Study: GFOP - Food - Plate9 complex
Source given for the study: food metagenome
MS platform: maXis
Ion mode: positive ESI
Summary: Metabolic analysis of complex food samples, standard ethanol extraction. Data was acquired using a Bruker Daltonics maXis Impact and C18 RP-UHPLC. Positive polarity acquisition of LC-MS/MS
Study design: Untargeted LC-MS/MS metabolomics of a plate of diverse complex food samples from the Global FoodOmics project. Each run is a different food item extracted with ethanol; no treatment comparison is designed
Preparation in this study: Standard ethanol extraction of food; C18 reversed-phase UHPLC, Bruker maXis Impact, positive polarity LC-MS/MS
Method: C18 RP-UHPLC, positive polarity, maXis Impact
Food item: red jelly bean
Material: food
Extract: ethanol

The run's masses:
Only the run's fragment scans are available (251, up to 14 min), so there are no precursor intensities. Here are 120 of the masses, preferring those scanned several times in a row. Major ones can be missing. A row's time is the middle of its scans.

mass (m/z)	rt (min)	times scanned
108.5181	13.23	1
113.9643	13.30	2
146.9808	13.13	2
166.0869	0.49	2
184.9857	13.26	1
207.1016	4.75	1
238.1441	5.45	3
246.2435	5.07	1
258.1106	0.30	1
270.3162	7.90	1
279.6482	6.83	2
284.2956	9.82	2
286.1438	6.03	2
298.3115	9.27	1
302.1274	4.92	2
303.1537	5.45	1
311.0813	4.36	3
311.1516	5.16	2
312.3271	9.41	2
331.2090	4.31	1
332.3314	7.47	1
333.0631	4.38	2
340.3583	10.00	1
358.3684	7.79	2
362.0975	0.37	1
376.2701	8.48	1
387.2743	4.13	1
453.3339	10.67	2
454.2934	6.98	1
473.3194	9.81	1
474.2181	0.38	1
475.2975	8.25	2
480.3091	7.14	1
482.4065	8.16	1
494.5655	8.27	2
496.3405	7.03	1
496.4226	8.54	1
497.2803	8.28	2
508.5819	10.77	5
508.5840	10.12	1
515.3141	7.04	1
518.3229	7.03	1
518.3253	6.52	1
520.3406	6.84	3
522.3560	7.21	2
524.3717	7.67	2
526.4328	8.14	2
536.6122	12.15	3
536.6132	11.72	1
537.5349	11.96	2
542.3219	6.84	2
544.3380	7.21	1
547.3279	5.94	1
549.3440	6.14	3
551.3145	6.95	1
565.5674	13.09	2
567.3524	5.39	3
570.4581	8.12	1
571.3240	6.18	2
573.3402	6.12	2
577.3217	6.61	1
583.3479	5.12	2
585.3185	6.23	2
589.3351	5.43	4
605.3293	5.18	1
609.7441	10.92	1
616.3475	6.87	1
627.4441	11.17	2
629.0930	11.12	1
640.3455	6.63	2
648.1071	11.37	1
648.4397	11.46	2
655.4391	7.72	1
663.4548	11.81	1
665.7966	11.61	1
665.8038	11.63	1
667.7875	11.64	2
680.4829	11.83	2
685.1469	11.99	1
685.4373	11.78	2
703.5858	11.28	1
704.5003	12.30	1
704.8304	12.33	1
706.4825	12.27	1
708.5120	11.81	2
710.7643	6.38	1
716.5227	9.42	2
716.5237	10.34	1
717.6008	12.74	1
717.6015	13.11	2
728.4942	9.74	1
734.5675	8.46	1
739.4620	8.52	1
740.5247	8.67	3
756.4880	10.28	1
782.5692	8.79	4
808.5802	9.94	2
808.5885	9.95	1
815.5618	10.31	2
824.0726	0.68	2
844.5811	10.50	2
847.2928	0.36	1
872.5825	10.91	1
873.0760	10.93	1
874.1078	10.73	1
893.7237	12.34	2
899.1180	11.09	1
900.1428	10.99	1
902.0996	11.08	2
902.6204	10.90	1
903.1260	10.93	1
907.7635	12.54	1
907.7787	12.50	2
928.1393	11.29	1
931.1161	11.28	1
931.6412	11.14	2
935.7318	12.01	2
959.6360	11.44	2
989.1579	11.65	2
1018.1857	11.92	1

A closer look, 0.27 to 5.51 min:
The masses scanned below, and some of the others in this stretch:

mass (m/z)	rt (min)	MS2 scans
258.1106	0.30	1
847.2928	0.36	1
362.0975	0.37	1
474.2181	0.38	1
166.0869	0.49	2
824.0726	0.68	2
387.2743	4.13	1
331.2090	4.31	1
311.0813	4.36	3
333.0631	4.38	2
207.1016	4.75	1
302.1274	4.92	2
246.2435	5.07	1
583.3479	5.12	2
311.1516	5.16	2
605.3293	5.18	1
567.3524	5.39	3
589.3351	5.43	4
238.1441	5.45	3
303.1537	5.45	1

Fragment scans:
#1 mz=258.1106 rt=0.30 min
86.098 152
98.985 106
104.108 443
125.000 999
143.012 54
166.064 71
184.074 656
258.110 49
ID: [M+H]+, C8H20NO6P, C[N+](C)(C)CCOP(=O)([O-])OCC(O)CO, Glycero-3-phosphocholine [level 2]. Compound class: Lipids and lipid-like molecules > Glycerophospholipids.
Assigned peaks: 98.985: H4O4P+ | 104.108: C5H14NO+ choline | 125.000: C2H6O4P+ | 166.064: C5H13NO3P+ loss of C3H8O3 | 184.074: C5H15NO4P+ phosphocholine head group | 258.110: C8H21NO6P+ (precursor)

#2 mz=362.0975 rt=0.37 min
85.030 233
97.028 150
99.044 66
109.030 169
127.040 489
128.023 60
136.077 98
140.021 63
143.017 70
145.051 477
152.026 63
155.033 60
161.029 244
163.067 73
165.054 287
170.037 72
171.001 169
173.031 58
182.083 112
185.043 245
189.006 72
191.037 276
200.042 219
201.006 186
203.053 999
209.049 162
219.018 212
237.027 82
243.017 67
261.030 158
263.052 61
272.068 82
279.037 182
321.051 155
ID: By mass alone: 145.051 C7H5N4+, 136.077 C8H10NO+, 127.040 C6H7O3+, 99.044 C5H7O2+.

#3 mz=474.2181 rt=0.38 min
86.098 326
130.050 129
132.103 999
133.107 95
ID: By mass alone: 132.103 C6H14NO2+, 130.050 C5H8NO3+.

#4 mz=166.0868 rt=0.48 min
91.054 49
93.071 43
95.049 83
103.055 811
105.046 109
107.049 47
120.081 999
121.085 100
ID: [M+H]+ of Phenylalanine (C9H11NO2); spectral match. c1ccccc1CC(N)C(=O)O. Compound class: Organic acids and derivatives / Carboxylic acids and derivatives.
Assigned peaks: 91.054: C7H7+ benzyl/tropylium | 93.071: C7H9+ loss of C2H3NO2 | 95.049: C6H7O+ loss of C3H5NO | 103.055: C8H7+ loss of CH5NO2 | 107.049: C7H7O+ loss of C2H5NO | 120.081: C8H10N+ phenylalanine immonium

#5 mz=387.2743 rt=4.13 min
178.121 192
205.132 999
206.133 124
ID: Ion formula C20H36N4NaO2+; adduct and structure open.
Assigned peaks: 178.121: C9H17NNaO+ | 205.132: C10H18N2NaO+

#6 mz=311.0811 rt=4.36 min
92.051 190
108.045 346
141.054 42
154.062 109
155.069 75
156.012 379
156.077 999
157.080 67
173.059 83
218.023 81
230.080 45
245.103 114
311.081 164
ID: [M+H]+ of C12H14N4O4S, probably Sulfadimethoxine, COc1cc(NS(=O)(=O)c2ccc(N)cc2)nc(OC)n1. Likely class: Benzene and substituted derivatives.
Candidates for C12H14N4O4S [M+H]+, with the chance of each: Sulfadimethoxine, COc1cc(NS(=O)(=O)c2ccc(N)cc2)nc(OC)n1: 79% | sulphamoprine, COc1cc(OC)nc(NS(=O)(=O)c2ccc(N)cc2)n1: 9% | Sulfadoxine, COc1ncnc(NS(=O)(=O)c2ccc(N)cc2)c1OC: 5% | other: 7%
Assigned peaks: 92.051: C6H6N+ | 108.045: C6H6NO+ | 154.062: C6H8N3O2+ | 156.012: C6H6NO2S+ | 156.077: C6H10N3O2+ | 218.023: C6H8N3O4S+ loss of C6H7N | 245.103: C12H13N4O2+ loss of H2O2S | 311.081: C12H15N4O4S+ (precursor)

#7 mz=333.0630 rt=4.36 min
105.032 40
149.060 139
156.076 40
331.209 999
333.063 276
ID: Appears at about the same time as scan 6, and together they fit one molecule, C12H14N4O4S, as [M+H]+ there and [M+Na]+ here. The ion is then C12H14N4NaO4S+.

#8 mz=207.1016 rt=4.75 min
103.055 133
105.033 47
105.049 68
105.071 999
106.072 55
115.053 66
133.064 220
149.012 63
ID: Formula candidates: C12H15O3+, score 0.49. By mass alone: 105.071 C8H9+.

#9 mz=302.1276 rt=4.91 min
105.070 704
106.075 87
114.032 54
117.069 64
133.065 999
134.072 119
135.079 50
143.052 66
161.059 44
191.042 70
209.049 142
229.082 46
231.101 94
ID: By mass alone: 134.072 C7H8N3+, 105.070 C8H9+.

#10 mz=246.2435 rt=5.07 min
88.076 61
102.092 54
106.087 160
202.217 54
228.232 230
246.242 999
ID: Ion formula C14H32NO2+; adduct and structure open. Likely class: Fatty Acyls.
Assigned peaks: 202.217: C12H28NO+ loss of C2H4O | 246.242: C14H32NO2+ (precursor)

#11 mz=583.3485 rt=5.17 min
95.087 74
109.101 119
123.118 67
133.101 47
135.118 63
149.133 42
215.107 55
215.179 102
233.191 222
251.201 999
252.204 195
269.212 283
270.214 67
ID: Best ion formula, uncertain: C31H51O10+.
Assigned peaks: 95.087: C7H11+ | 109.101: C8H13+ | 123.118: C9H15+ | 133.101: C10H13+ | 135.118: C10H15+ | 149.133: C11H17+ | 215.107: C14H15O2+ | 233.191: C16H25O+ | 251.201: C16H27O2+ | 269.212: C16H29O3+

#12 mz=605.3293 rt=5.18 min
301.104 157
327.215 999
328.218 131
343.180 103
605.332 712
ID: Best ion formula, uncertain: C31H50NaO10+. Another ion of the same compound would help confirm this.
Assigned peaks: 327.215: C16H32NaO5+ | 605.332: C31H50NaO10+ (precursor)

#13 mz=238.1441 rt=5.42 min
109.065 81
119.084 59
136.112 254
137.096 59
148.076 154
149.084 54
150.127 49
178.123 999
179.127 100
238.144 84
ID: Likely formula C13H19NO3 ([M+H]+, ion C13H20NO3+).
Assigned peaks: 109.065: C7H9O+ | 136.112: C9H14N+ | 137.096: C9H13O+ | 148.076: C9H10NO+ loss of C4H10O2 | 178.123: C11H16NO+ loss of C2H4O2 | 238.144: C13H20NO3+ (precursor)

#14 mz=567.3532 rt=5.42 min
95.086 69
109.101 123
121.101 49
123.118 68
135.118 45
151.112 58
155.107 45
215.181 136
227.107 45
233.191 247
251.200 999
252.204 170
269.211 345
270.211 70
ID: Best ion formula, uncertain: C31H51O9+.

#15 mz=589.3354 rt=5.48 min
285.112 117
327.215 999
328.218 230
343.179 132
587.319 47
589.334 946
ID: [M+Na]+ of C31H50O9; a weak lead is CC1(CO)C2CC3(C(C=O)CCC13)C(OC(=O)CCCCCCCC(O)C(O)CCCCCCO)C=C2C(=O)O or something close to it.
Assigned peaks: 285.112: C15H18NaO4+ | 327.215: C16H32NaO5+ | 589.334: C31H50NaO9+ (precursor)

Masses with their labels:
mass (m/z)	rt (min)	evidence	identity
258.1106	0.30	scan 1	putatively Glycero-3-phosphocholine, C8H20NO6P [M+H]+
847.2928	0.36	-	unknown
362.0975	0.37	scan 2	unknown
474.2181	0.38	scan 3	unknown
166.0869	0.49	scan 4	putatively Phenylalanine, C9H11NO2 [M+H]+
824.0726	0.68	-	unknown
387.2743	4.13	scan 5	C20H36N4NaO2+
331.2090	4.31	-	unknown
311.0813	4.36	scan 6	likely Sulfadimethoxine, C12H14N4O4S [M+H]+, often an added standard
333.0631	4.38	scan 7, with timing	probably [M+Na]+ of the molecule that gives 311.0813 (likely Sulfadimethoxine), often an added standard
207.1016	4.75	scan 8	unknown
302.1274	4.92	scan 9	unknown
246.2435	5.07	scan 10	C14H32NO2+
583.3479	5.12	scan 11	tentatively C31H51O10+
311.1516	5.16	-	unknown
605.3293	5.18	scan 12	tentatively C31H50NaO10+
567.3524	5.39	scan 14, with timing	probably [M+H]+ of the molecule that gives 589.3351 (C31H50O9)
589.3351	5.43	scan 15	tentatively CC1(CO)C2CC3(C(C=O)CCC13)C(OC(=O)CCCCCCCC(O)C(O)CCCCCCO)C=C2C(=O)O or an isomer, C31H50O9 [M+Na]+
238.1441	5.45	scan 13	probably C13H19NO3 [M+H]+
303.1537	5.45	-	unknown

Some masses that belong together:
- At 4.36 min, 2 masses probably come from one molecule, likely Sulfadimethoxine (C12H14N4O4S), often an added standard: 311.0813 [M+H]+ and 333.0631 [M+Na]+.
- At 5.43 min, 2 masses probably come from one molecule, tentatively CC1(CO)C2CC3(C(C=O)CCC13)C(OC(=O)CCCCCCCC(O)C(O)CCCCCCO)C=C2C(=O)O or an isomer (C31H50O9): 589.3351 [M+Na]+ and 567.3524 [M+H]+.